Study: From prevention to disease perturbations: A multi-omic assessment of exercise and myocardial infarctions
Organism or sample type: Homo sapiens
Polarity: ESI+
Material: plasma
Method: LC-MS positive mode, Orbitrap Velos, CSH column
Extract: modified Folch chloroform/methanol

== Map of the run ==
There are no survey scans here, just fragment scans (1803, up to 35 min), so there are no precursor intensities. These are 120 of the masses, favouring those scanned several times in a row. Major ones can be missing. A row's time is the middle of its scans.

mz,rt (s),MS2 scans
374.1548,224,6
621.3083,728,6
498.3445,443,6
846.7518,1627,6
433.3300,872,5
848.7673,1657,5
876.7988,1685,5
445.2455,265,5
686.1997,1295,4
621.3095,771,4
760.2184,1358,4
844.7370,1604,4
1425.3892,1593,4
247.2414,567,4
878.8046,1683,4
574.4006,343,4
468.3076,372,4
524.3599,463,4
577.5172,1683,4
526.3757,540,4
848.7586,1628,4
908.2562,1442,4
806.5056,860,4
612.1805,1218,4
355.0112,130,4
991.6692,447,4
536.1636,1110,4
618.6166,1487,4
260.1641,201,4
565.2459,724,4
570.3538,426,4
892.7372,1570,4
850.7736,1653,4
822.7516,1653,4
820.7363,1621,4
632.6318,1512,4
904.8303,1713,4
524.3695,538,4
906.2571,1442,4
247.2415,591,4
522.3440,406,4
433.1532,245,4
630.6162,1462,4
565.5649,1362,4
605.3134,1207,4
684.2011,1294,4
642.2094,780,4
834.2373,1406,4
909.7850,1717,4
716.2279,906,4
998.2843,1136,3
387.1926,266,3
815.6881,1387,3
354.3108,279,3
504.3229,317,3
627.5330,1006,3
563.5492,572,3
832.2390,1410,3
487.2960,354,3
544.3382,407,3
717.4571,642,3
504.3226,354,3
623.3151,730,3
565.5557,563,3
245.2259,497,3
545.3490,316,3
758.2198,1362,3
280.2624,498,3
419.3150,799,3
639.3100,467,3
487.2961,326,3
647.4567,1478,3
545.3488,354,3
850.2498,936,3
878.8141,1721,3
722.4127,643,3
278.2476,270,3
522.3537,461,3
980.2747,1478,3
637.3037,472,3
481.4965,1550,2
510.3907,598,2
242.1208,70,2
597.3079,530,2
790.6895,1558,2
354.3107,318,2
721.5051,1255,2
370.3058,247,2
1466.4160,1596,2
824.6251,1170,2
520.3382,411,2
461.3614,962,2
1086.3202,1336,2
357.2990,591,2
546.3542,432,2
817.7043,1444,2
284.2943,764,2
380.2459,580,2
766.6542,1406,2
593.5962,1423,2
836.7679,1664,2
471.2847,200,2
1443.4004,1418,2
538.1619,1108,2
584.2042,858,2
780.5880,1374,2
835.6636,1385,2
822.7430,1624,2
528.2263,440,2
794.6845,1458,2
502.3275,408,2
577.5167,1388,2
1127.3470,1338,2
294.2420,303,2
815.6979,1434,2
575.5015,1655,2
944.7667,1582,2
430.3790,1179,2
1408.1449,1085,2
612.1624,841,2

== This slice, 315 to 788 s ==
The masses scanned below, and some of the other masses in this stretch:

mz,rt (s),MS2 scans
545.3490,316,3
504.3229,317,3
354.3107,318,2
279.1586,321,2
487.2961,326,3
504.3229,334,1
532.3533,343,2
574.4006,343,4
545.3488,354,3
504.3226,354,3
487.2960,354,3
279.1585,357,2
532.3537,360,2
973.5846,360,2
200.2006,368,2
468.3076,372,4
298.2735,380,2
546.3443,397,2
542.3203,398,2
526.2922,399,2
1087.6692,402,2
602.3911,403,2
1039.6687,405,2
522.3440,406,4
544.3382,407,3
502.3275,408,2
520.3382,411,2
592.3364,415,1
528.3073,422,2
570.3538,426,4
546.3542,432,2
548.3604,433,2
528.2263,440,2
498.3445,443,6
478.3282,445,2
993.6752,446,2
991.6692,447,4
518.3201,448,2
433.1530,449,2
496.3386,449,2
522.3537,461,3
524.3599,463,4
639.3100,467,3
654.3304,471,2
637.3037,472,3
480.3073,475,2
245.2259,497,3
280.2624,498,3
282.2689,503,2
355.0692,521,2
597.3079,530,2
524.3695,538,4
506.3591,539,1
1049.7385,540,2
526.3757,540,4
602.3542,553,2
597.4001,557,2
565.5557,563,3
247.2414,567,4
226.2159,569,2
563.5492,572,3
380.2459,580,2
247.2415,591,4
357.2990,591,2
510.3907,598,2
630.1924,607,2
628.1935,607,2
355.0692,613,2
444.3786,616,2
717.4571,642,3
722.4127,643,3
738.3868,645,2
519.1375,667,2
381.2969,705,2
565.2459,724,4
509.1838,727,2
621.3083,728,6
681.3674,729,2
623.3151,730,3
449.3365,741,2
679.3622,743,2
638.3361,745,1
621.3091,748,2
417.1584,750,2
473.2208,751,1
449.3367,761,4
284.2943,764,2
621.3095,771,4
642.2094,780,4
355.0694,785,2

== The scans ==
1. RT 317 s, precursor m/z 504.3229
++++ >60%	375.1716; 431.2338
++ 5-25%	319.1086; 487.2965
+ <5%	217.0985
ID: Ion formula probably C29H47NO4P+.
Fragment ions: 319.1086 C17H20O4P+; 375.1716 C21H28O4P+; 431.2338 C25H36O4P+; 487.2965 C29H44O4P+
Candidates for C29H43O4P [M+NH4]+, with the chance of each: CC(C)(C)c1cc2c(c(C(C)(C)C)c1)OP(=O)(O)Oc1c(cc(C(C)(C)C)cc1C(C)(C)C)C2 47%; not listed 53%

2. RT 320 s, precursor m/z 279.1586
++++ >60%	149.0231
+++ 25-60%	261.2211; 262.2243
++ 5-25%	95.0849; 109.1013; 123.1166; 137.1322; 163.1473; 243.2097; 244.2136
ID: C16H23O4+; most likely C16H22O4 as [M+H]+. No structure assigned.

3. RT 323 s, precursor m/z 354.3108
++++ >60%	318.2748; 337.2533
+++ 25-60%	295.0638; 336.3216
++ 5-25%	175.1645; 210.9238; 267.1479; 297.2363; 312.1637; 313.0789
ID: Reads as siloxane background ion. This scan alone may not settle the call.

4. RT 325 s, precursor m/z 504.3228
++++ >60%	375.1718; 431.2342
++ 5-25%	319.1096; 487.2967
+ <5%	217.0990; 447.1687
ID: Ion formula probably C29H47NO4P+.
Fragment ions: 217.0990 C10H18O3P+; 319.1096 C17H20O4P+; 375.1718 C21H28O4P+; 431.2342 C25H36O4P+; 487.2967 C29H44O4P+
Candidates for C29H43O4P [M+NH4]+, with the chance of each: CC(C)(C)c1cc2c(c(C(C)(C)C)c1)OP(=O)(O)Oc1c(cc(C(C)(C)C)cc1C(C)(C)C)C2 47%; not listed 53%

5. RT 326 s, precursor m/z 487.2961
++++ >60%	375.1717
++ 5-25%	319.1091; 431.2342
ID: Tentatively CC(C)(C)c1cc2c(c(C(C)(C)C)c1)OP(=O)(O)Oc1c(cc(C(C)(C)C)cc1C(C)(C)C)C2 (C29H43O4P, [M+H]+). Class: Organic phosphoric acids and derivatives.
Fragment ions: 319.1091 C17H20O4P+; 375.1717 C21H28O4P+; 431.2342 C25H36O4P+
Candidates for C29H43O4P [M+H]+, with the chance of each: CC(C)(C)c1cc2c(c(C(C)(C)C)c1)OP(=O)(O)Oc1c(cc(C(C)(C)C)cc1C(C)(C)C)C2 54%; CC(C)(C)c1ccc2c(C(C)(C)C)c1Cc1c(C(C)(C)C)ccc(c1C(C)(C)C)OP(=O)(O)O2 4%; COP1(=O)Oc2c(cc(C(C)(C)C)cc2C(C)(C)C)-c2cc(C(C)(C)C)cc(C(C)(C)C)c2O1 4%; CC(C)(C)c1cc2c(c(C(C)(C)C)c1)Cc1c(cc(C(C)(C)C)cc1C(C)(C)C)OP(=O)(O)O2 4%; not listed 34%

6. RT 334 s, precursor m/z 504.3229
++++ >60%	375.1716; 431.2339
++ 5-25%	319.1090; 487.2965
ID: Ion formula probably C29H47NO4P+.
Fragment ions: 319.1090 C17H20O4P+; 375.1716 C21H28O4P+; 431.2339 C25H36O4P+; 487.2965 C29H44O4P+
Candidates for C29H43O4P [M+NH4]+, with the chance of each: CC(C)(C)c1cc2c(c(C(C)(C)C)c1)OP(=O)(O)Oc1c(cc(C(C)(C)C)cc1C(C)(C)C)C2 47%; not listed 53%

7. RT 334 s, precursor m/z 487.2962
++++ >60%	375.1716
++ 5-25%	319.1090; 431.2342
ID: Tentatively CC(C)(C)c1cc2c(c(C(C)(C)C)c1)OP(=O)(O)Oc1c(cc(C(C)(C)C)cc1C(C)(C)C)C2 (C29H43O4P, [M+H]+).
Fragment ions: 319.1090 C17H20O4P+; 375.1716 C21H28O4P+; 431.2342 C25H36O4P+
Candidates for C29H43O4P [M+H]+, with the chance of each: CC(C)(C)c1cc2c(c(C(C)(C)C)c1)OP(=O)(O)Oc1c(cc(C(C)(C)C)cc1C(C)(C)C)C2 54%; CC(C)(C)c1ccc2c(C(C)(C)C)c1Cc1c(C(C)(C)C)ccc(c1C(C)(C)C)OP(=O)(O)O2 4%; COP1(=O)Oc2c(cc(C(C)(C)C)cc2C(C)(C)C)-c2cc(C(C)(C)C)cc(C(C)(C)C)c2O1 4%; CC(C)(C)c1cc2c(c(C(C)(C)C)c1)Cc1c(cc(C(C)(C)C)cc1C(C)(C)C)OP(=O)(O)O2 4%; not listed 34%

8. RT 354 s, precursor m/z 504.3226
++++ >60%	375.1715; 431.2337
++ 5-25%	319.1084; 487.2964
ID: Ion formula probably C29H47NO4P+.
Fragment ions: 319.1084 C17H20O4P+; 375.1715 C21H28O4P+; 431.2337 C25H36O4P+; 487.2964 C29H44O4P+
Candidates for C29H43O4P [M+NH4]+, with the chance of each: CC(C)(C)c1cc2c(c(C(C)(C)C)c1)OP(=O)(O)Oc1c(cc(C(C)(C)C)cc1C(C)(C)C)C2 47%; not listed 53%

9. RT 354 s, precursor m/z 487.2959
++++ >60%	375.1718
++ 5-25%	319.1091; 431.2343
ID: Tentatively CC(C)(C)c1cc2c(c(C(C)(C)C)c1)OP(=O)(O)Oc1c(cc(C(C)(C)C)cc1C(C)(C)C)C2 (C29H43O4P, [M+H]+). Class: Organic phosphoric acids and derivatives.
Fragment ions: 319.1091 C17H20O4P+; 375.1718 C21H28O4P+; 431.2343 C25H36O4P+
Candidates for C29H43O4P [M+H]+, with the chance of each: CC(C)(C)c1cc2c(c(C(C)(C)C)c1)OP(=O)(O)Oc1c(cc(C(C)(C)C)cc1C(C)(C)C)C2 54%; CC(C)(C)c1ccc2c(C(C)(C)C)c1Cc1c(C(C)(C)C)ccc(c1C(C)(C)C)OP(=O)(O)O2 4%; COP1(=O)Oc2c(cc(C(C)(C)C)cc2C(C)(C)C)-c2cc(C(C)(C)C)cc(C(C)(C)C)c2O1 4%; CC(C)(C)c1cc2c(c(C(C)(C)C)c1)Cc1c(cc(C(C)(C)C)cc1C(C)(C)C)OP(=O)(O)O2 4%; not listed 34%

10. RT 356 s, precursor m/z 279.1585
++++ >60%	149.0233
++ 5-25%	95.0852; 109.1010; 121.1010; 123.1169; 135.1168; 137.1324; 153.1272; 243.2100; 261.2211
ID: C16H23O4+; most likely C16H22O4 as [M+H]+. No structure assigned.
Fragment ions: 95.0852 C7H11+; 109.1010 C8H13+; 121.1010 C9H13+; 123.1169 C9H15+; 135.1168 C10H15+; 137.1324 C10H17+; 149.0233 C8H5O3+; 153.1272 C10H17O+

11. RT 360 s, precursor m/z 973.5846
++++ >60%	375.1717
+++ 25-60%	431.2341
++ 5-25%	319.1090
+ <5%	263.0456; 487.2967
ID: Ion formula probably C58H87O8P2+.
Fragment ions: 319.1090 C17H20O4P+; 375.1717 C21H28O4P+; 431.2341 C25H36O4P+; 487.2967 C29H44O4P+

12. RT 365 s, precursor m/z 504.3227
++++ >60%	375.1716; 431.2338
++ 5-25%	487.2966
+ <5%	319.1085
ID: Comes out with scan 9, and the two masses fit one molecule, C29H43O4P, as [M+H]+ there and [M+NH4]+ here. The ion is then C29H47NO4P+.
Fragment ions: 319.1085 C17H20O4P+; 375.1716 C21H28O4P+; 431.2338 C25H36O4P+; 487.2966 C29H44O4P+
Candidates for C29H43O4P [M+NH4]+, with the chance of each: CC(C)(C)c1cc2c(c(C(C)(C)C)c1)OP(=O)(O)Oc1c(cc(C(C)(C)C)cc1C(C)(C)C)C2 47%; not listed 53%

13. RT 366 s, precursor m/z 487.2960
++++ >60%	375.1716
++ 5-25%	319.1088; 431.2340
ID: Tentatively CC(C)(C)c1cc2c(c(C(C)(C)C)c1)OP(=O)(O)Oc1c(cc(C(C)(C)C)cc1C(C)(C)C)C2 (C29H43O4P, [M+H]+). Class: Organic phosphoric acids and derivatives.
Fragment ions: 319.1088 C17H20O4P+; 375.1716 C21H28O4P+; 431.2340 C25H36O4P+
Candidates for C29H43O4P [M+H]+, with the chance of each: CC(C)(C)c1cc2c(c(C(C)(C)C)c1)OP(=O)(O)Oc1c(cc(C(C)(C)C)cc1C(C)(C)C)C2 54%; CC(C)(C)c1ccc2c(C(C)(C)C)c1Cc1c(C(C)(C)C)ccc(c1C(C)(C)C)OP(=O)(O)O2 4%; COP1(=O)Oc2c(cc(C(C)(C)C)cc2C(C)(C)C)-c2cc(C(C)(C)C)cc(C(C)(C)C)c2O1 4%; CC(C)(C)c1cc2c(c(C(C)(C)C)c1)Cc1c(cc(C(C)(C)C)cc1C(C)(C)C)OP(=O)(O)O2 4%; not listed 34%

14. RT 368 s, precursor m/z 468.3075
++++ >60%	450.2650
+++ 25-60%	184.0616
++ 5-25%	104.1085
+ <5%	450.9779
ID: Ion formula C22H47NO7P+; adduct and structure open. This scan alone may not settle the call. Some main peaks are unassigned, so the spectrum may be mixed.

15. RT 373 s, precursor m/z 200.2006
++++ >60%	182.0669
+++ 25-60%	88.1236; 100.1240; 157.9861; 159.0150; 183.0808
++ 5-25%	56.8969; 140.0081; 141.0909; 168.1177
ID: Ion formula probably C12H26NO+. Some main peaks are unassigned, so the spectrum may be mixed.

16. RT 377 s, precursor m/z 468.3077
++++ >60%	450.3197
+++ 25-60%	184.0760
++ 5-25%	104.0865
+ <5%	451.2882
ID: Ion formula C22H47NO7P+; adduct and structure open. This scan alone may not settle the call. Some main peaks are unassigned, so the spectrum may be mixed.

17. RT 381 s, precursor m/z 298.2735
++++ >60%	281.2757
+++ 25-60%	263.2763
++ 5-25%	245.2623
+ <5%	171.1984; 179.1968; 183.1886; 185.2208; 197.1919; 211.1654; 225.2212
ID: Ion formula C18H36NO2+; adduct and structure open. This scan alone may not settle the call. Some main peaks are unassigned, so the spectrum may be mixed.

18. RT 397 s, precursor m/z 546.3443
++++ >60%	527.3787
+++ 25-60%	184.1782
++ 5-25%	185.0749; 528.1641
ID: Ion formula probably C28H51NO7P+. What was isolated is the M+2 isotope of that ion.

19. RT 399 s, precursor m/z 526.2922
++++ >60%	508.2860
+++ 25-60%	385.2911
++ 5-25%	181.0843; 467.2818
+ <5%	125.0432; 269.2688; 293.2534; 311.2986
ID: Ion formula C27H45NO7P+; adduct and structure open. This scan alone may not settle the call.

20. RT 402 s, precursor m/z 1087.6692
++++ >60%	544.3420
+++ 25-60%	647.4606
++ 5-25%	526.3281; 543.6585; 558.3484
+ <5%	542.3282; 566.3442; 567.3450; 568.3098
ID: Ion formula C56H101N2O14P2+; adduct and structure open. This scan alone may not settle the call. Some main peaks are unassigned, so the spectrum may be mixed.

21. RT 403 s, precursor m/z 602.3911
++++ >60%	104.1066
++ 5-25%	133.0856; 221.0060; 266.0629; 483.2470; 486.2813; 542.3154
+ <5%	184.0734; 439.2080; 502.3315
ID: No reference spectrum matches. No confident formula. Small ions: 133.0856 C6H13O3+, 104.1066 C5H14NO+.

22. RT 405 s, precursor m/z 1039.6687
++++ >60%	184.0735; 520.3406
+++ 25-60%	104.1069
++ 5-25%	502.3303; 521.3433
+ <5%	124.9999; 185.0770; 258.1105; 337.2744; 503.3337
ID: Ion formula probably C52H101N2O14P2+.
Fragment ions: 104.1069 C5H14NO+; 184.0735 C5H15NO4P+

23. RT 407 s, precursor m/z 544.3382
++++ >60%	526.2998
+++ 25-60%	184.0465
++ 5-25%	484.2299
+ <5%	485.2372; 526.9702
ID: Ion formula C28H51NO7P+; adduct and structure open. This scan alone may not settle the call. Some main peaks are unassigned, so the spectrum may be mixed.

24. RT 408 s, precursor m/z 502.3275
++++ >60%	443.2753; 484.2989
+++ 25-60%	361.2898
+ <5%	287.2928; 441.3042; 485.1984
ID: Ion formula probably C26H49NO6P+. This scan alone may not settle the call.

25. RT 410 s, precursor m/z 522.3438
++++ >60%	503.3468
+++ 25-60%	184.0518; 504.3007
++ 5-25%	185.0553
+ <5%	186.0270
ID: Ion formula probably C26H51NO7P+. What was isolated is the M+2 isotope of that ion.

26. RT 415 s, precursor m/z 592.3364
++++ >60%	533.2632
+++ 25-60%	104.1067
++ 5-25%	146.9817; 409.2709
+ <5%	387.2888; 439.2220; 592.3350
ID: A weak lead: LPC 22:5, C30H52NO7P, [M+Na]+.
Fragment ions: 104.1067 C5H14NO+; 146.9817 C2H5NaO4P+; 387.2888 C25H39O3+; 533.2632 C27H43NaO7P+; 592.3350 C30H52NNaO7P+ (precursor)

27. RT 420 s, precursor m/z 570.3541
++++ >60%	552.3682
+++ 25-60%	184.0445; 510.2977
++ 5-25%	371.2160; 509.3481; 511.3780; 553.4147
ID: Ion formula C30H53NO7P+; adduct and structure open. This scan alone may not settle the call. Some main peaks are unassigned, so the spectrum may be mixed.

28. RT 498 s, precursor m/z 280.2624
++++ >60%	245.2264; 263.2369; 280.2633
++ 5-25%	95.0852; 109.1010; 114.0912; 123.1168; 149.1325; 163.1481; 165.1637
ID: Ion formula C18H34NO+; adduct and structure open.
Fragment ions: 95.0852 C7H11+; 109.1010 C8H13+; 114.0912 C6H12NO+; 123.1168 C9H15+; 149.1325 C11H17+; 163.1481 C12H19+; 165.1637 C12H21+; 245.2264 C18H29+; 263.2369 C18H31O+; 280.2633 C18H34NO+ (precursor)

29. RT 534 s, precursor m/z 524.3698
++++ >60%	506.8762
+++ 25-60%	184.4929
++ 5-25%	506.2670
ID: Ion formula C26H55NO7P+; adduct and structure open. Some main peaks are unassigned, so the spectrum may be mixed.

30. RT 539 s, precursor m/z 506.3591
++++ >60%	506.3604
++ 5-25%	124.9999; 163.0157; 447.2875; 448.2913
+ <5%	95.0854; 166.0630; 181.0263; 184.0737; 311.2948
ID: C26H52NO6P, seen as [M+H]+: LPC O-18:2. Double-bond position and branching are not determined.
Fragment ions: 124.9999 C2H6O4P+; 163.0157 C5H8O4P+; 181.0263 C5H10O5P+; 184.0737 C5H15NO4P+; 447.2875 C23H44O6P+; 506.3604 C26H53NO6P+ (precursor)

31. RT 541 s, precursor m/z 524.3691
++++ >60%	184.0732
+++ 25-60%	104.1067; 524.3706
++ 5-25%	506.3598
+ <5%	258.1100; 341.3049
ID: Level 3: LPC 18:0 | C26H54NO7P | [M+H]+. The spectrum gives chain length, not branching or attachment site.
Fragment ions: 104.1067 C5H14NO+; 184.0732 C5H15NO4P+; 506.3598 C26H53NO6P+; 524.3706 C26H55NO7P+ (precursor)

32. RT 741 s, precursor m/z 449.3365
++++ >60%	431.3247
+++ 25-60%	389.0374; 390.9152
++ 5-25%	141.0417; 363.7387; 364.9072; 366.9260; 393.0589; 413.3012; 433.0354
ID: Ion formula probably C26H45N2O4+.

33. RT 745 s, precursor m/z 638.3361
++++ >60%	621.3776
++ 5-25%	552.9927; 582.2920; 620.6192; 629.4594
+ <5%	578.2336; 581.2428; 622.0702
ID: Ion formula probably C33H54NO7P2+. This ion alone may not settle the call. Some main peaks are unassigned, so the spectrum may be mixed.

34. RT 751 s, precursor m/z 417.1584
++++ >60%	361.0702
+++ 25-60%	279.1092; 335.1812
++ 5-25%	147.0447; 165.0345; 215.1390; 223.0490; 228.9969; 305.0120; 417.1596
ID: Ion formula probably C19H31O6P2+. This scan alone may not settle the call. Some main peaks are unassigned, so the spectrum may be mixed.

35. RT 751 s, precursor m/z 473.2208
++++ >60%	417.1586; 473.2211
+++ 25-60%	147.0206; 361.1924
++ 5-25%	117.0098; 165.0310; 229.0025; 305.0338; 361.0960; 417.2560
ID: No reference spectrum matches. No confident formula. Precursor loses C4H8 to 417.1586.

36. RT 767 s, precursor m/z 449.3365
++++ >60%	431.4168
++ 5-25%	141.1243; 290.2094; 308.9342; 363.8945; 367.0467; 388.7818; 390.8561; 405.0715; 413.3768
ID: Ion formula probably C26H45N2O4+. This scan alone may not settle the call. Some main peaks are unassigned, so the spectrum may be mixed.

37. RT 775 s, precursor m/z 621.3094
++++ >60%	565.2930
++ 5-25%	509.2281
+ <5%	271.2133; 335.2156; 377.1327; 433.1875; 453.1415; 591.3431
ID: Ion formula C33H51O7P2+; adduct and structure open. This scan alone may not settle the call. Some main peaks are unassigned, so the spectrum may be mixed.

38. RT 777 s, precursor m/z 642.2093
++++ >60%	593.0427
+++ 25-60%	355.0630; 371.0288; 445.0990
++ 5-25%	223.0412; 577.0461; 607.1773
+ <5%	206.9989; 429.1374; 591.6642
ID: Reads as siloxane background ion. This scan alone may not settle the call.

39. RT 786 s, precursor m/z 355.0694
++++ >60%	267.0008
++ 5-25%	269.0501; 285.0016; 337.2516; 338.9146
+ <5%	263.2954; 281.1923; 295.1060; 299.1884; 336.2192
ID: Reads as siloxane background ion. This scan alone may not settle the call.

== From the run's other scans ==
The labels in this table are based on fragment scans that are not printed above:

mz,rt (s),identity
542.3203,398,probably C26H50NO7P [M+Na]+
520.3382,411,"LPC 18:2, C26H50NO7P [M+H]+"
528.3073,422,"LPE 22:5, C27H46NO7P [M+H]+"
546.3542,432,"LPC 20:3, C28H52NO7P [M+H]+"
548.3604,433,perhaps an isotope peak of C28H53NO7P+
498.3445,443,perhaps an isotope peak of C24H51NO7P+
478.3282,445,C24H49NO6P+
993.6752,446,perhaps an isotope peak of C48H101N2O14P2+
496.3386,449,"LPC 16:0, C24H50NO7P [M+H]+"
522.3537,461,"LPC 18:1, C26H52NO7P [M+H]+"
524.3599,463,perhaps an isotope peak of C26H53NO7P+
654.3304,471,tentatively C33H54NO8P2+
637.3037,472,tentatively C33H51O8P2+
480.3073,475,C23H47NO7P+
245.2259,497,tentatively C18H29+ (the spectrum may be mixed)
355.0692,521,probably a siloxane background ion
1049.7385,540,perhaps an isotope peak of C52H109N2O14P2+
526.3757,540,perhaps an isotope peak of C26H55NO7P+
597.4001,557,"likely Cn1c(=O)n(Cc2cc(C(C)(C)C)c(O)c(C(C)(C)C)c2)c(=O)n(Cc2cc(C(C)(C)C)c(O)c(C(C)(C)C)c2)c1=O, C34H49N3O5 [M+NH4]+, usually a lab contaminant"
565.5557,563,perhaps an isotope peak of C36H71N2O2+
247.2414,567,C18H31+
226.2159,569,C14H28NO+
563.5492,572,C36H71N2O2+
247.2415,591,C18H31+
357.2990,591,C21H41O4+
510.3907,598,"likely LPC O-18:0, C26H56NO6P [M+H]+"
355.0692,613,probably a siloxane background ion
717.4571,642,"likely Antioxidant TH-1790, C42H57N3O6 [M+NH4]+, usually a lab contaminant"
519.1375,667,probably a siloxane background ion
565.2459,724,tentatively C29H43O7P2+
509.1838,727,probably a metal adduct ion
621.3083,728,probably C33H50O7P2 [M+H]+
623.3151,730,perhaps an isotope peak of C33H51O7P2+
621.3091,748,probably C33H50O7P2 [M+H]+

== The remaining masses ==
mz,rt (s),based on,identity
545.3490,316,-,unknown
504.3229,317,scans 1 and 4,tentatively C29H47NO4P+
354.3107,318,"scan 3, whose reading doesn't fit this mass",unknown
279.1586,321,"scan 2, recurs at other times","probably C16H22O4 [M+H]+ (perhaps background, or a peak's tail)"
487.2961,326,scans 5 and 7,"tentatively CC(C)(C)c1cc2c(c(C(C)(C)C)c1)OP(=O)(O)Oc1c(cc(C(C)(C)C)cc1C(C)(C)C)C2, C29H43O4P [M+H]+, usually a lab contaminant"
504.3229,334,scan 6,tentatively C29H47NO4P+
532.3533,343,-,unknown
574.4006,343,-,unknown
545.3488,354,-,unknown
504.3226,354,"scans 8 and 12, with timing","probably [M+NH4]+ of the molecule that gives 487.2960 (C29H43O4P), usually a lab contaminant"
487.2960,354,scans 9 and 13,"tentatively CC(C)(C)c1cc2c(c(C(C)(C)C)c1)OP(=O)(O)Oc1c(cc(C(C)(C)C)cc1C(C)(C)C)C2, C29H43O4P [M+H]+, usually a lab contaminant"
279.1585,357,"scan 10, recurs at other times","probably C16H22O4 [M+H]+ (perhaps background, or a peak's tail)"
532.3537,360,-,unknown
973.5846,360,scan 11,tentatively C58H87O8P2+
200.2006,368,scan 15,tentatively C12H26NO+ (the spectrum may be mixed)
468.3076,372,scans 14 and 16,probably C22H47NO7P+ (the spectrum may be mixed)
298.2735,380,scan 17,probably C18H36NO2+ (the spectrum may be mixed)
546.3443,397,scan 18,perhaps an isotope peak of C28H51NO7P+
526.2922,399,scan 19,probably C27H45NO7P+
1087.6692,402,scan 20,probably C56H101N2O14P2+ (the spectrum may be mixed)
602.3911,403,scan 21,unknown
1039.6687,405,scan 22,tentatively C52H101N2O14P2+
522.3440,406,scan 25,perhaps an isotope peak of C26H51NO7P+
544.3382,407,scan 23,probably C28H51NO7P+ (the spectrum may be mixed)
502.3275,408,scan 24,tentatively C26H49NO6P+
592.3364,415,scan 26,"tentatively LPC 22:5, C30H52NO7P [M+Na]+"
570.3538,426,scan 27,probably C30H53NO7P+ (the spectrum may be mixed)
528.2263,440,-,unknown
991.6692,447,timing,probably [2M+H]+ of the molecule that gives 496.3386 (LPC 16:0)
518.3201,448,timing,probably [M+Na]+ of the molecule that gives 496.3386 (LPC 16:0)
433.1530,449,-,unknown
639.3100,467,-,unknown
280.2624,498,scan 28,C18H34NO+
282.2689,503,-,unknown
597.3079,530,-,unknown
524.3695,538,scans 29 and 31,"LPC 18:0, C26H54NO7P [M+H]+"
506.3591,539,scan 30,"putatively LPC O-18:2, C26H52NO6P [M+H]+"
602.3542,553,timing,"probably [M+Na]+ of the molecule that gives 597.4001 (C34H49N3O5), usually a lab contaminant"
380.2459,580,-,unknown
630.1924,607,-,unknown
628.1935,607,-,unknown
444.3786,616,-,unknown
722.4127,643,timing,"probably [M+Na]+ of the molecule that gives 717.4571 (likely Antioxidant TH-1790), usually a lab contaminant"
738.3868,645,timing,"probably [M+K]+ of the molecule that gives 717.4571 (likely Antioxidant TH-1790), usually a lab contaminant"
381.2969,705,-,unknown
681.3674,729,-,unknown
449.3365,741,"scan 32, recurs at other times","tentatively C26H45N2O4+ (perhaps background, or a peak's tail)"
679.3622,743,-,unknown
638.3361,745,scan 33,tentatively C33H54NO7P2+ (the spectrum may be mixed)
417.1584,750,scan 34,tentatively C19H31O6P2+ (the spectrum may be mixed)
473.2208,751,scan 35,unknown
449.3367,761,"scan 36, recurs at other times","tentatively C26H45N2O4+ (the spectrum may be mixed) (perhaps background, or a peak's tail)"
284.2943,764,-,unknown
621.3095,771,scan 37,probably C33H51O7P2+ (the spectrum may be mixed)
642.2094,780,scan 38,probably a siloxane background ion
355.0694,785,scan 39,probably a siloxane background ion

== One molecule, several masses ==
- At 354 s, 2 masses probably come from one molecule, tentatively CC(C)(C)c1cc2c(c(C(C)(C)C)c1)OP(=O)(O)Oc1c(cc(C(C)(C)C)cc1C(C)(C)C)C2 (C29H43O4P), usually a lab contaminant: 487.2960 [M+H]+ and 504.3226 [M+NH4]+.
- At 449 s, 3 masses probably come from one molecule, LPC 16:0 (C24H50NO7P): 496.3386 [M+H]+, 518.3201 [M+Na]+ and 991.6692 [2M+H]+.
- At 557 s, 2 masses probably come from one molecule, likely Cn1c(=O)n(Cc2cc(C(C)(C)C)c(O)c(C(C)(C)C)c2)c(=O)n(Cc2cc(C(C)(C)C)c(O)c(C(C)(C)C)c2)c1=O (C34H49N3O5), usually a lab contaminant: 597.4001 [M+NH4]+ and 602.3542 [M+Na]+.
- At 642 s, 3 masses probably come from one molecule, likely Antioxidant TH-1790 (C42H57N3O6), usually a lab contaminant: 717.4571 [M+NH4]+, 722.4127 [M+Na]+ and 738.3868 [M+K]+.